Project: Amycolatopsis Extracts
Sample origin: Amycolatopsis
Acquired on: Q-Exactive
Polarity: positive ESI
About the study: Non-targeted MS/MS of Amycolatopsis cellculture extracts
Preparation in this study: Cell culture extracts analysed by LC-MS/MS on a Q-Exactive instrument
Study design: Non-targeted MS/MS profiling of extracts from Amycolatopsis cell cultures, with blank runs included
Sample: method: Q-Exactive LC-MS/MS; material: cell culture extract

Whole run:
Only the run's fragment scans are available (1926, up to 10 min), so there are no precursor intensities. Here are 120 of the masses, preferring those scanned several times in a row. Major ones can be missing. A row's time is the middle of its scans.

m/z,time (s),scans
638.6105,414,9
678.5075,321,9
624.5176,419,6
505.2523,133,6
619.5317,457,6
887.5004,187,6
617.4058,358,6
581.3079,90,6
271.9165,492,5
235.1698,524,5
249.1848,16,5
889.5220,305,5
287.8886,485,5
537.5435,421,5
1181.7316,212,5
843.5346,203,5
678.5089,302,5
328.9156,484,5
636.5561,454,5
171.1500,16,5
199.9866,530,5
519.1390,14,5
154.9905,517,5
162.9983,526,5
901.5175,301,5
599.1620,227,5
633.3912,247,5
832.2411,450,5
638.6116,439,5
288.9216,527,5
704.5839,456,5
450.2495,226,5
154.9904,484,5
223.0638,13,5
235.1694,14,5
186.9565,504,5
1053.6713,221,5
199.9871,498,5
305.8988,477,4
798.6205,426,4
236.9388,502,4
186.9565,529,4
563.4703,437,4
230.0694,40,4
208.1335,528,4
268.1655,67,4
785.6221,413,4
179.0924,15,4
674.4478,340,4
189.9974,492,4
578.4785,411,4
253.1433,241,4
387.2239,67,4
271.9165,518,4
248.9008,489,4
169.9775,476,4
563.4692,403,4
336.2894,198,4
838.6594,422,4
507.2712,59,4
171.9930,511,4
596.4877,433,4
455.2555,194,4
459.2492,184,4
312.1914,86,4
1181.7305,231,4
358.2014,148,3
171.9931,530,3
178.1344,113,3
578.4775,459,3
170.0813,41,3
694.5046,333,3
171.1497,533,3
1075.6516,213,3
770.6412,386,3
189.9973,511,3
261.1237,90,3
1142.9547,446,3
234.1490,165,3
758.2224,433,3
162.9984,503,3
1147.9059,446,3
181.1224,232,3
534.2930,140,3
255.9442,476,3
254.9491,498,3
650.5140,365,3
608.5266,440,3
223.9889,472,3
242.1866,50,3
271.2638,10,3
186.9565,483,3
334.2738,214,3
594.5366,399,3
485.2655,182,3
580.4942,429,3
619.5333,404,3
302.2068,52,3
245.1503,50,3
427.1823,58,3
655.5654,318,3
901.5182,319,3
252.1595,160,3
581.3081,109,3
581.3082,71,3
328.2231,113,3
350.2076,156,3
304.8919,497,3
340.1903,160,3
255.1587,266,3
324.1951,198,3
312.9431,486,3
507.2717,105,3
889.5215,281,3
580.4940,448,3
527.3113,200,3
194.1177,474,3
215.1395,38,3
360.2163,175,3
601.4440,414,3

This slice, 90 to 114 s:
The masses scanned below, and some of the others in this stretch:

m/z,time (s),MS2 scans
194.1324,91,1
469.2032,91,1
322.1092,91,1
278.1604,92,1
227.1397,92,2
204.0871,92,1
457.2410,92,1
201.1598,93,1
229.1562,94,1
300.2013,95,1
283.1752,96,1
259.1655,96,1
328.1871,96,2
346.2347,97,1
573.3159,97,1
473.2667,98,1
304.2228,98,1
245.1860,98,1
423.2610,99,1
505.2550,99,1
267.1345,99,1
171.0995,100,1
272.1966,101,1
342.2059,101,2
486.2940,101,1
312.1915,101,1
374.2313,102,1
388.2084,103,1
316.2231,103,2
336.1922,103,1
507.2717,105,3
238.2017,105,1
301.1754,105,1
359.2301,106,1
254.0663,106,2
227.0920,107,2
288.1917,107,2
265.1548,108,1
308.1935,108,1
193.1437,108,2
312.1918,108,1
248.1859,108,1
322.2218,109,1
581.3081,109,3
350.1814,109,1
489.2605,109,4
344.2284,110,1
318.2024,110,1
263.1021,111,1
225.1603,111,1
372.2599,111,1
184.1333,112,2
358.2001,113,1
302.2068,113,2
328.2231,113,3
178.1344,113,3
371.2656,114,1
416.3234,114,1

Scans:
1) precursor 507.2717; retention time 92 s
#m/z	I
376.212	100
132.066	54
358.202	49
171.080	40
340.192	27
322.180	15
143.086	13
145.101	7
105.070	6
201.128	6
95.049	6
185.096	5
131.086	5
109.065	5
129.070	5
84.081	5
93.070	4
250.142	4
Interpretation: Likely formula C26H38N2O8 ([M+H]+, ion C26H39N2O8+). Estimated probability 0.77. Likely class: Organooxygen compounds.
Peak formulas, by exact mass:
  m/z 376.212 C21H30NO5+
  m/z 358.202 C21H28NO4+
  m/z 340.192 C21H26NO3+
  m/z 201.128 C14H17O+
  m/z 185.096 C13H13O+
  m/z 171.080 C12H11O+
  m/z 145.101 C11H13+
  m/z 143.086 C11H11+
  m/z 132.066 C5H10NO3+
  m/z 131.086 C10H11+
  m/z 129.070 C10H9+
  m/z 109.065 C7H9O+
  m/z 105.070 C8H9+
  m/z 95.049 C6H7O+
  m/z 93.070 C7H9+
  m/z 84.081 C5H10N+
Possible structures for C26H38N2O8 [M+H]+ (probability):
  Macrotermycin D, CC1CNC(=O)C2C3C=CC(C)(O)C(OC4OCC(O)C(O)C4N)C=CC=CC3C=CC2C(O)C1O 0.10
  Macrotermycin C, CC1CNC(=O)C=CC=CC(C)(O)C(OC2OCC(O)C(O)C2N)C=CC=CC=CC=CC(O)C1O 0.06
  not listed 0.84

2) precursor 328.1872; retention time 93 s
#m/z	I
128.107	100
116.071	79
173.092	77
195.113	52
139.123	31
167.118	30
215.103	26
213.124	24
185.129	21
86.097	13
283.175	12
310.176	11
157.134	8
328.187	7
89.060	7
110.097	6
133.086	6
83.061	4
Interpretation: Likely formula C15H25N3O5 ([M+H]+, ion C15H26N3O5+). Estimated probability 0.97.
Peak formulas, by exact mass:
  m/z 328.187 C15H26N3O5+ precursor
  m/z 310.176 C15H24N3O4+
  m/z 215.103 C9H15N2O4+
  m/z 213.124 C10H17N2O3+
  m/z 195.113 C10H15N2O2+
  m/z 185.129 C9H17N2O2+
  m/z 173.092 C7H13N2O3+
  m/z 167.118 C9H15N2O+
  m/z 157.134 C8H17N2O+
  m/z 139.123 C8H15N2+
  m/z 133.086 C6H13O3+
  m/z 128.107 C7H14NO+
  m/z 116.071 C5H10NO2+
  m/z 110.097 C7H12N+
  m/z 89.060 C4H9O2+
  m/z 86.097 C5H12N+
  m/z 83.061 C4H7N2+

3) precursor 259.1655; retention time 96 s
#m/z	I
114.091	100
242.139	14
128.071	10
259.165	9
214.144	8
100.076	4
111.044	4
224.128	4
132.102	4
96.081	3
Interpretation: The ion is C12H23N2O4+. Estimated probability 1.00. Likely class: Fatty Acyls.
Peak formulas, by exact mass:
  m/z 259.165 C12H23N2O4+ precursor
  m/z 242.139 C12H20NO4+
  m/z 214.144 C11H20NO3+
  m/z 128.071 C6H10NO2+
  m/z 114.091 C6H12NO+
  m/z 100.076 C5H10NO+

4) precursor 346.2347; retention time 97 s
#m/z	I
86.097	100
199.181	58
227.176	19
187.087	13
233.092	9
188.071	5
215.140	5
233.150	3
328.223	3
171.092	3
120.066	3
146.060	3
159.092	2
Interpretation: Likely formula C16H31N3O5 ([M+H]+, ion C16H32N3O5+). Estimated probability 0.99. Likely class: Polypeptides.
Peak formulas, by exact mass:
  m/z 227.176 C12H23N2O2+
  m/z 215.140 C10H19N2O3+
  m/z 199.181 C11H23N2O+
  m/z 188.071 C11H10NO2+
  m/z 187.087 C11H11N2O+
  m/z 86.097 C5H12N+

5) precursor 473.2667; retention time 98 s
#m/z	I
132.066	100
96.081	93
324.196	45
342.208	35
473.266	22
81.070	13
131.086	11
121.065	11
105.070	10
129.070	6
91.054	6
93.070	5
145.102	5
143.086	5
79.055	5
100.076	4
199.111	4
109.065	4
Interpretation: Likely formula C26H36N2O6 ([M+H]+, ion C26H37N2O6+). Estimated probability 0.78.
Peak formulas, by exact mass:
  m/z 473.266 C26H37N2O6+ precursor
  m/z 342.208 C21H28NO3+
  m/z 324.196 C21H26NO2+
  m/z 145.102 C11H13+
  m/z 143.086 C11H11+
  m/z 132.066 C5H10NO3+
  m/z 131.086 C10H11+
  m/z 129.070 C10H9+
  m/z 121.065 C8H9O+
  m/z 109.065 C7H9O+
  m/z 105.070 C8H9+
  m/z 100.076 C5H10NO+
  m/z 96.081 C6H10N+
  m/z 93.070 C7H9+
  m/z 91.054 C7H7+
  m/z 81.070 C6H9+
  m/z 79.055 C6H7+
Possible structures for C26H36N2O6 [M+H]+ (probability):
  Macrotermycin A, CC1C=CC=CC=CC=CC=CC(OC2OCC(O)C(O)C2N)C(C)(O)C=CC=CC(=O)NC1 0.06
  Macrotermycin B, CC1C=CC=CC2C=CC3C=CC(OC4OCC(O)C(O)C4N)C4(C)OC(CC(=O)NC1)C2C34 0.06
  not listed 0.88

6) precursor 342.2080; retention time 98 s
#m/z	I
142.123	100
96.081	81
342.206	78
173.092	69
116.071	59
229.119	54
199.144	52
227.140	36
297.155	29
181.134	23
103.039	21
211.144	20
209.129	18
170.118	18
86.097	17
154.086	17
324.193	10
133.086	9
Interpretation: Fragments with one fitting formula: 116.071 C5H10NO2+, 103.039 C4H7O3+, 96.081 C6H10N+, 86.097 C5H12N+. Possible markers: 86.097 (leucine or isoleucine immonium).

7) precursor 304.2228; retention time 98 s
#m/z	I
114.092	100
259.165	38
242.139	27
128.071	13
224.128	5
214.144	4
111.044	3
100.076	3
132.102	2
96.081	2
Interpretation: Tentative composition C14H30N3O4+. Estimated probability 0.54.
Peak formulas, by exact mass:
  m/z 259.165 C12H23N2O4+
  m/z 214.144 C11H20NO3+
  m/z 128.071 C6H10NO2+
  m/z 114.092 C6H12NO+

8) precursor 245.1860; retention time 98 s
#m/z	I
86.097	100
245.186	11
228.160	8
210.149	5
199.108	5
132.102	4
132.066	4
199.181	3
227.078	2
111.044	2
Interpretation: Likely formula C12H24N2O3 ([M+H]+, ion C12H25N2O3+). Estimated probability 0.95. Likely class: Carboxylic acids and derivatives.
Peak formulas, by exact mass:
  m/z 245.186 C12H25N2O3+ precursor
  m/z 228.160 C12H22NO3+
  m/z 210.149 C12H20NO2+
  m/z 132.102 C6H14NO2+
  m/z 86.097 C5H12N+
Possible structures for C12H24N2O3 [M+H]+ (probability):
  Leucylleucine, CC(C)CC(N)C(=O)NC(CC(C)C)C(=O)O 0.28
  H-Leu-Ile-OH, CCC(C)C(NC(=O)C(N)CC(C)C)C(=O)O 0.04
  not listed 0.68

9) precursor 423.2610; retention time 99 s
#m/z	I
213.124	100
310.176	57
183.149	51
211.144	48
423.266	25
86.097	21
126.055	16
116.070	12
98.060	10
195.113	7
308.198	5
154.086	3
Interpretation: Likely formula C21H34N4O5 ([M+H]+, ion C21H35N4O5+). Estimated probability 1.00. Likely class: Polypeptides.
Peak formulas, by exact mass:
  m/z 310.176 C15H24N3O4+
  m/z 308.198 C16H26N3O3+
  m/z 213.124 C10H17N2O3+
  m/z 211.144 C11H19N2O2+
  m/z 195.113 C10H15N2O2+
  m/z 183.149 C10H19N2O+
  m/z 126.055 C6H8NO2+
  m/z 116.070 C5H10NO2+
  m/z 98.060 C5H8NO+
  m/z 86.097 C5H12N+
Possible structures for C21H34N4O5 [M+H]+ (probability):
  CC(C)CC(N)C(=O)N1CCCC1C(=O)N1CCCC1C(=O)N1CCCC1C(=O)O (in silico) 0.12
  CCC(C)C(N)C(=O)N1CCCC1C(=O)N1CCCC1C(=O)N1CCCC1C(=O)O (in silico) 0.09
  not listed 0.79

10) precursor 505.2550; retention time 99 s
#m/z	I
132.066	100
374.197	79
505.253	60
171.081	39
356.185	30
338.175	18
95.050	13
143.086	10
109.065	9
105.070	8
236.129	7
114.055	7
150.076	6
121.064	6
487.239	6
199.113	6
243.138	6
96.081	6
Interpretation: Likely formula C26H36N2O8 ([M+H]+, ion C26H37N2O8+). Estimated probability 0.81. Likely class: Organooxygen compounds.
Peak formulas, by exact mass:
  m/z 505.253 C26H37N2O8+ precursor
  m/z 374.197 C21H28NO5+
  m/z 356.185 C21H26NO4+
  m/z 338.175 C21H24NO3+
  m/z 243.138 C16H19O2+
  m/z 236.129 C13H18NO3+
  m/z 199.113 C14H15O+
  m/z 171.081 C12H11O+
  m/z 150.076 C5H12NO4+
  m/z 143.086 C11H11+
  m/z 132.066 C5H10NO3+
  m/z 121.064 C8H9O+
  m/z 114.055 C5H8NO2+
  m/z 109.065 C7H9O+
  m/z 105.070 C8H9+
  m/z 96.081 C6H10N+
  m/z 95.050 C6H7O+

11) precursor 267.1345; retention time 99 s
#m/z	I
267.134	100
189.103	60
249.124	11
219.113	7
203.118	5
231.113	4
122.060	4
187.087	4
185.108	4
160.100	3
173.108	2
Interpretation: Likely formula C13H18N2O4 ([M+H]+, ion C13H19N2O4+). Estimated probability 0.93. Likely class: Benzimidazoles.
Peak formulas, by exact mass:
  m/z 267.134 C13H19N2O4+ precursor
  m/z 249.124 C13H17N2O3+
  m/z 231.113 C13H15N2O2+
  m/z 219.113 C12H15N2O2+
  m/z 203.118 C12H15N2O+
  m/z 189.103 C11H13N2O+
  m/z 187.087 C11H11N2O+
  m/z 185.108 C12H13N2+
  m/z 122.060 C7H8NO+
Possible structures for C13H18N2O4 [M+H]+ (probability):
  Cc1cc2nc(C(O)C(O)C(O)CO)[nH]c2cc1C (in silico) 0.20
  not listed 0.80

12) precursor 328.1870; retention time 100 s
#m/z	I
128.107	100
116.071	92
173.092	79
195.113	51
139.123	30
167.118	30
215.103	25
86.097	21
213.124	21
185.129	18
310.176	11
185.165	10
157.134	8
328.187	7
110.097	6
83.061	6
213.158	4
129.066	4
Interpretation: Likely formula C15H25N3O5 ([M+H]+, ion C15H26N3O5+). Estimated probability 0.97.
Peak formulas, by exact mass:
  m/z 328.187 C15H26N3O5+ precursor
  m/z 310.176 C15H24N3O4+
  m/z 215.103 C9H15N2O4+
  m/z 213.124 C10H17N2O3+
  m/z 195.113 C10H15N2O2+
  m/z 185.165 C10H21N2O+
  m/z 185.129 C9H17N2O2+
  m/z 173.092 C7H13N2O3+
  m/z 167.118 C9H15N2O+
  m/z 157.134 C8H17N2O+
  m/z 139.123 C8H15N2+
  m/z 128.107 C7H14NO+
  m/z 116.071 C5H10NO2+
  m/z 110.097 C7H12N+
  m/z 86.097 C5H12N+
  m/z 83.061 C4H7N2+

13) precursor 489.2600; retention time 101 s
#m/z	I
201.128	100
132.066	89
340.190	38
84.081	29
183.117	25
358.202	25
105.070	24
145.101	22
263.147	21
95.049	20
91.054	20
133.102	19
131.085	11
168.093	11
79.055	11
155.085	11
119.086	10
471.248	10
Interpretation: Likely formula C26H36N2O7 ([M+H]+, ion C26H37N2O7+). Estimated probability 0.84. Likely class: Organooxygen compounds.
Peak formulas, by exact mass:
  m/z 471.248 C26H35N2O6+
  m/z 358.202 C21H28NO4+
  m/z 340.190 C21H26NO3+
  m/z 201.128 C14H17O+
  m/z 183.117 C14H15+
  m/z 168.093 C13H12+•
  m/z 155.085 C12H11+
  m/z 145.101 C11H13+
  m/z 133.102 C10H13+
  m/z 132.066 C5H10NO3+
  m/z 131.085 C10H11+
  m/z 119.086 C9H11+
  m/z 105.070 C8H9+
  m/z 95.049 C6H7O+
  m/z 91.054 C7H7+
  m/z 84.081 C5H10N+
  m/z 79.055 C6H7+
Possible structures for C26H38N2O8 [M+H-H2O]+ (probability):
  Macrotermycin C, CC1CNC(=O)C=CC=CC(C)(O)C(OC2OCC(O)C(O)C2N)C=CC=CC=CC=CC(O)C1O 0.10
  not listed 0.90

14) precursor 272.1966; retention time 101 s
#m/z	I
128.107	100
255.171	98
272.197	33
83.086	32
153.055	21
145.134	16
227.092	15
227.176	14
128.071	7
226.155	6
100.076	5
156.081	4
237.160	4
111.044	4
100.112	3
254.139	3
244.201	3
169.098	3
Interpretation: The ion is C13H26N3O3+. Estimated probability 0.96. Likely class: Carboxylic acids and derivatives.
Peak formulas, by exact mass:
  m/z 272.197 C13H26N3O3+ precursor
  m/z 255.171 C13H23N2O3+
  m/z 227.176 C12H23N2O2+
  m/z 226.155 C11H20N3O2+
  m/z 145.134 C7H17N2O+
  m/z 128.107 C7H14NO+
  m/z 128.071 C6H10NO2+
  m/z 100.076 C5H10NO+
  m/z 83.086 C6H11+

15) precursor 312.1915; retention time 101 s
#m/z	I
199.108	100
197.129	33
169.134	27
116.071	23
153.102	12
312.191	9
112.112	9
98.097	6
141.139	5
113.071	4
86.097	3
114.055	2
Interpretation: Likely formula C15H25N3O4 ([M+H]+, ion C15H26N3O4+). Estimated probability 0.87. Likely class: Carboxylic acids and derivatives.
Peak formulas, by exact mass:
  m/z 312.191 C15H26N3O4+ precursor
  m/z 199.108 C9H15N2O3+
  m/z 197.129 C10H17N2O2+
  m/z 169.134 C9H17N2O+
  m/z 153.102 C8H13N2O+
  m/z 141.139 C8H17N2+
  m/z 116.071 C5H10NO2+
  m/z 112.112 C7H14N+
  m/z 98.097 C6H12N+
Possible structures for C15H25N3O4 [M+H]+ (probability):
  CC(C)CC1NC(C)N(CC(=O)N2CCCC2C(=O)O)C1=O (in silico) 0.14
  CC=C(NC(=O)C(N)CC(C)C)C(=O)N1CCCC1C(=O)O (in silico) 0.03
  not listed 0.83

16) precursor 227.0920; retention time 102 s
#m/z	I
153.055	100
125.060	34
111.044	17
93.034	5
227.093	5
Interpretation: Likely formula C11H14O5 ([M+H]+, ion C11H15O5+). Estimated probability 0.99.
Peak formulas, by exact mass:
  m/z 227.093 C11H15O5+ precursor
  m/z 153.055 C8H9O3+
  m/z 125.060 C7H9O2+
  m/z 111.044 C6H7O2+
  m/z 93.034 C6H5O+
Possible structures for C11H14O5 [M+H]+ (probability):
  2-(4-hydroxy-3-methoxyphenyl)-1,3-dioxan-5-ol, COc1cc(C2OCC(O)CO2)ccc1O 0.13
  not listed 0.87

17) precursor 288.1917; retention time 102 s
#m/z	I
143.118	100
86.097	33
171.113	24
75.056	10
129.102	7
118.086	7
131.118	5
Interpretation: Likely formula C13H25N3O4 ([M+H]+, ion C13H26N3O4+). Estimated probability 0.98.
Peak formulas, by exact mass:
  m/z 171.113 C8H15N2O2+
  m/z 143.118 C7H15N2O+
  m/z 131.118 C6H15N2O+
  m/z 129.102 C6H13N2O+
  m/z 118.086 C5H12NO2+
  m/z 86.097 C5H12N+
  m/z 75.056 C2H7N2O+
Possible structures for C13H25N3O4 [M+H]+ (probability):
  Gly-Ile-Val, CCC(C)C(NC(=O)CN)C(=O)NC(C(=O)O)C(C)C 0.23
  Gly-Leu-Val, CC(C)CC(NC(=O)CN)C(=O)NC(C(=O)O)C(C)C 0.07
  not listed 0.70

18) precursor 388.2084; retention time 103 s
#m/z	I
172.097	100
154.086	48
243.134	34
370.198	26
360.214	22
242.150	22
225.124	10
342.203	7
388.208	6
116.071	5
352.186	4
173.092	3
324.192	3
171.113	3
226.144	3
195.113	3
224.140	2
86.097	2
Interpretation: Likely formula C17H29N3O7 ([M+H]+, ion C17H30N3O7+). Estimated probability 0.87.
Peak formulas, by exact mass:
  m/z 388.208 C17H30N3O7+ precursor
  m/z 370.198 C17H28N3O6+
  m/z 360.214 C16H30N3O6+
  m/z 342.203 C16H28N3O5+
  m/z 243.134 C11H19N2O4+
  m/z 242.150 C11H20N3O3+
  m/z 225.124 C11H17N2O3+
  m/z 172.097 C8H14NO3+
  m/z 154.086 C8H12NO2+
  m/z 116.071 C5H10NO2+

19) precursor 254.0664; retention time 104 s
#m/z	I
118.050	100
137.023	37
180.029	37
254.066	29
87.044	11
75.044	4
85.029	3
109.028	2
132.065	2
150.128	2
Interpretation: Tentative composition C11H12NO6+. Estimated probability 0.81.
Peak formulas, by exact mass:
  m/z 254.066 C11H12NO6+ precursor
  m/z 180.029 C8H6NO4+
  m/z 137.023 C7H5O3+
  m/z 118.050 C4H8NO3+
  m/z 87.044 C4H7O2+

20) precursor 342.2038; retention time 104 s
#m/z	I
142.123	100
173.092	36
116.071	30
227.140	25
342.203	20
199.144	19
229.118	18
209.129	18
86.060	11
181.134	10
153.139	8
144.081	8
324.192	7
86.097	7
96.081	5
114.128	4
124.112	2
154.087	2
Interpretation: Ranked ion formulas (unconfirmed): C16H28N3O5+ 0.62. Top candidate: [M+H]+ of C16H27N3O5. If C16H28N3O5+: fragments: 324.192 C16H26N3O4+, 229.118 C10H17N2O4+, 227.140 C11H19N2O3+, 209.129 C11H17N2O2+, 199.144 C10H19N2O2+, 181.134 C10H17N2O+, 173.092 C7H13N2O3+, 153.139 C9H17N2+, 144.081 C10H10N+, 142.123 C8H16NO+, 116.071 C5H10NO2+, 114.128 C7H16N+, 96.081 C6H10N+, 86.097 C5H12N+, 86.060 C4H8NO+.

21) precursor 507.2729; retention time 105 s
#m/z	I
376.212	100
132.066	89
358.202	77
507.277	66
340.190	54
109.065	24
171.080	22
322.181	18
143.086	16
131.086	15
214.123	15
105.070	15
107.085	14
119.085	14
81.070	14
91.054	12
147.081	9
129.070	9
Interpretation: Fragments with one fitting formula: 143.086 C11H11+, 132.066 C5H10NO3+, 131.086 C10H11+, 129.070 C10H9+, 119.085 C9H11+, 107.085 C8H11+, 105.070 C8H9+, 91.054 C7H7+, 81.070 C6H9+.

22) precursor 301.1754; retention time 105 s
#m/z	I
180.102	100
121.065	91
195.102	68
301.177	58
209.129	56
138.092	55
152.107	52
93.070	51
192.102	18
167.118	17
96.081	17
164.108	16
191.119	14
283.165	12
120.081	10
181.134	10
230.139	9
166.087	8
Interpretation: Tentative composition C14H25N2O5+. Estimated probability 0.86.
Peak formulas, by exact mass:
  m/z 301.177 C14H25N2O5+ precursor
  m/z 283.165 C14H23N2O4+
  m/z 230.139 C11H20NO4+
  m/z 209.129 C11H17N2O2+
  m/z 195.102 C11H15O3+
  m/z 192.102 C11H14NO2+
  m/z 191.119 C11H15N2O+
  m/z 181.134 C10H17N2O+
  m/z 180.102 C10H14NO2+
  m/z 167.118 C9H15N2O+
  m/z 166.087 C9H12NO2+
  m/z 164.108 C10H14NO+
  m/z 152.107 C9H14NO+
  m/z 138.092 C8H12NO+
  m/z 121.065 C8H9O+
  m/z 120.081 C8H10N+
  m/z 96.081 C6H10N+
  m/z 93.070 C7H9+

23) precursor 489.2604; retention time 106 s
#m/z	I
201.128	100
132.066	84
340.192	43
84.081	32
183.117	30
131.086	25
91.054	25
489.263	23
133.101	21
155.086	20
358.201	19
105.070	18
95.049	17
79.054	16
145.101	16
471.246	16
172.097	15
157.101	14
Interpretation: Likely formula C26H36N2O7 ([M+H]+, ion C26H37N2O7+). Estimated probability 0.84.
Peak formulas, by exact mass:
  m/z 489.263 C26H37N2O7+ precursor
  m/z 358.201 C21H28NO4+
  m/z 340.192 C21H26NO3+
  m/z 201.128 C14H17O+
  m/z 183.117 C14H15+
  m/z 172.097 C8H14NO3+
  m/z 157.101 C12H13+
  m/z 155.086 C12H11+
  m/z 145.101 C11H13+
  m/z 133.101 C10H13+
  m/z 132.066 C5H10NO3+
  m/z 131.086 C10H11+
  m/z 105.070 C8H9+
  m/z 95.049 C6H7O+
  m/z 91.054 C7H7+
  m/z 84.081 C5H10N+
  m/z 79.054 C6H7+
Possible structures for C26H38N2O8 [M+H-H2O]+ (probability):
  Macrotermycin C, CC1CNC(=O)C=CC=CC(C)(O)C(OC2OCC(O)C(O)C2N)C=CC=CC=CC=CC(O)C1O 0.10
  not listed 0.90

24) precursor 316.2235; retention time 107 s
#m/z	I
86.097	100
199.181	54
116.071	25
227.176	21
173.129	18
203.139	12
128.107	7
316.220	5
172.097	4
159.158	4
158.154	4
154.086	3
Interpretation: Likely formula C15H29N3O4 ([M+H]+, ion C15H30N3O4+). Estimated probability 0.98.
Peak formulas, by exact mass:
  m/z 316.220 C15H30N3O4+ precursor
  m/z 227.176 C12H23N2O2+
  m/z 203.139 C9H19N2O3+
  m/z 199.181 C11H23N2O+
  m/z 173.129 C8H17N2O2+
  m/z 172.097 C8H14NO3+
  m/z 128.107 C7H14NO+
  m/z 116.071 C5H10NO2+
  m/z 86.097 C5H12N+

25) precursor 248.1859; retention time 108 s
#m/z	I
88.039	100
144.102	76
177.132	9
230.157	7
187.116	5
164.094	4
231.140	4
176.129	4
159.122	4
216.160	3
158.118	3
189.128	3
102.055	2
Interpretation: Likely formula C12H25NO4 ([M+H]+, ion C12H26NO4+). Estimated probability 0.96. Likely class: Carboxylic acids and derivatives.
Peak formulas, by exact mass:
  m/z 144.102 C7H14NO2+
  m/z 88.039 C3H6NO2+

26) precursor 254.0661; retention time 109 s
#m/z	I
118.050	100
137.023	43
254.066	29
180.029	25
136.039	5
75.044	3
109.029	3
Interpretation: Tentative composition C11H12NO6+. Estimated probability 0.81.
Peak formulas, by exact mass:
  m/z 254.066 C11H12NO6+ precursor
  m/z 180.029 C8H6NO4+
  m/z 137.023 C7H5O3+
  m/z 136.039 C7H6NO2+
  m/z 118.050 C4H8NO3+

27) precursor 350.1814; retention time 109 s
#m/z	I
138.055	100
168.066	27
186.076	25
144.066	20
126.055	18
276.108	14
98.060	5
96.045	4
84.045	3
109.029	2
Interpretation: Likely formula C15H27NO8 ([M+H]+, ion C15H28NO8+). Estimated probability 0.99. Likely class: Organooxygen compounds.
Peak formulas, by exact mass:
  m/z 276.108 C11H18NO7+
  m/z 186.076 C8H12NO4+
  m/z 168.066 C8H10NO3+
  m/z 144.066 C6H10NO3+
  m/z 138.055 C7H8NO2+
  m/z 126.055 C6H8NO2+
  m/z 98.060 C5H8NO+

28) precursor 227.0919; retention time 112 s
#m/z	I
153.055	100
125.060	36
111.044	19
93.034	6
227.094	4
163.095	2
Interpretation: Likely formula C11H14O5 ([M+H]+, ion C11H15O5+). Estimated probability 0.99.
Peak formulas, by exact mass:
  m/z 227.094 C11H15O5+ precursor
  m/z 153.055 C8H9O3+
  m/z 125.060 C7H9O2+
  m/z 111.044 C6H7O2+
  m/z 93.034 C6H5O+
Possible structures for C11H14O5 [M+H]+ (probability):
  2-(4-hydroxy-3-methoxyphenyl)-1,3-dioxan-5-ol, COc1cc(C2OCC(O)CO2)ccc1O 0.13
  not listed 0.87

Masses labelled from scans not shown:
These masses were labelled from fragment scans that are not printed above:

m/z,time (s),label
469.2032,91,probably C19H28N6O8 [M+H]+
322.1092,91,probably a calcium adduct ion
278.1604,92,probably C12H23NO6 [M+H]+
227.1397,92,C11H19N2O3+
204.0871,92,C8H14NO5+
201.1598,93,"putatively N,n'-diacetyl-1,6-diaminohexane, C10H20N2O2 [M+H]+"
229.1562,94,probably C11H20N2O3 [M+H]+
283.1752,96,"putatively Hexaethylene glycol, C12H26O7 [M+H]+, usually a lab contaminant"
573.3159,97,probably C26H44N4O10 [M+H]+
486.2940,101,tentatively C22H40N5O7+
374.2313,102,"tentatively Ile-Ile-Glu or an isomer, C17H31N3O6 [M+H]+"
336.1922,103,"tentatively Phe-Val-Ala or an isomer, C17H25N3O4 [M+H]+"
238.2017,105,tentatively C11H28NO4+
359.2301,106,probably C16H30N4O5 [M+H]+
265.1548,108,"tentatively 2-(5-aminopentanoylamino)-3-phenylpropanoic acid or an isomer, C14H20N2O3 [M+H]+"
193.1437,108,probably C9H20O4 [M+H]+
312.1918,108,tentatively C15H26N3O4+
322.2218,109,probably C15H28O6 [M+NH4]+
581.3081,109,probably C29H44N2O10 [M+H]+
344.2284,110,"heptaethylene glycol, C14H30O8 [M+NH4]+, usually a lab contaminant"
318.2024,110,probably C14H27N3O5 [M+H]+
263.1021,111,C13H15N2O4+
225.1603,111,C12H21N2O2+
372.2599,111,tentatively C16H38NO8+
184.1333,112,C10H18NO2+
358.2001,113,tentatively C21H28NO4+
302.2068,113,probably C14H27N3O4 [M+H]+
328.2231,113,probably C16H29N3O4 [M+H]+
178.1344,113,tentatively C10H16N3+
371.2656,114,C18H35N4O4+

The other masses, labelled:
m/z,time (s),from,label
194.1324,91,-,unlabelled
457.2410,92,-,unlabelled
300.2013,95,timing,"probably [M+NH4]+ of the molecule that gives 283.1752 (putatively Hexaethylene glycol), usually a lab contaminant"
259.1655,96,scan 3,C12H23N2O4+
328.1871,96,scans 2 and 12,probably C15H25N3O5 [M+H]+
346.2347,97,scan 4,probably C16H31N3O5 [M+H]+
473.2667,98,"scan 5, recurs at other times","probably C26H36N2O6 [M+H]+ (perhaps background, or a peak's tail)"
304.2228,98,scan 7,tentatively C14H30N3O4+
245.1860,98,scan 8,probably C12H24N2O3 [M+H]+
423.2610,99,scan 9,probably C21H34N4O5 [M+H]+
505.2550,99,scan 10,probably C26H36N2O8 [M+H]+
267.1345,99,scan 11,probably C13H18N2O4 [M+H]+
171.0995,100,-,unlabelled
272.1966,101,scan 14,C13H26N3O3+
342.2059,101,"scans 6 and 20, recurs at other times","unlabelled (perhaps background, or a peak's tail)"
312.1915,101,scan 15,probably C15H25N3O4 [M+H]+
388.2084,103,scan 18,probably C17H29N3O7 [M+H]+
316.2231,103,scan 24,probably C15H29N3O4 [M+H]+
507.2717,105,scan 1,probably C26H38N2O8 [M+H]+
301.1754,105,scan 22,tentatively C14H25N2O5+
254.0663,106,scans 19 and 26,tentatively C11H12NO6+
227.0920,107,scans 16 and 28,probably C11H14O5 [M+H]+
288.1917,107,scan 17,probably C13H25N3O4 [M+H]+
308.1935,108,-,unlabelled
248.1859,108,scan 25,probably C12H25NO4 [M+H]+
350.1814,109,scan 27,probably C15H27NO8 [M+H]+
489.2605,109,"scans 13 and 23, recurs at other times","probably C26H36N2O7 [M+H]+ (perhaps background, or a peak's tail)"
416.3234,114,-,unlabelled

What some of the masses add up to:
- At 96 s, 2 masses probably come from one molecule, putatively Hexaethylene glycol (C12H26O7), usually a lab contaminant: 283.1752 [M+H]+ and 300.2013 [M+NH4]+.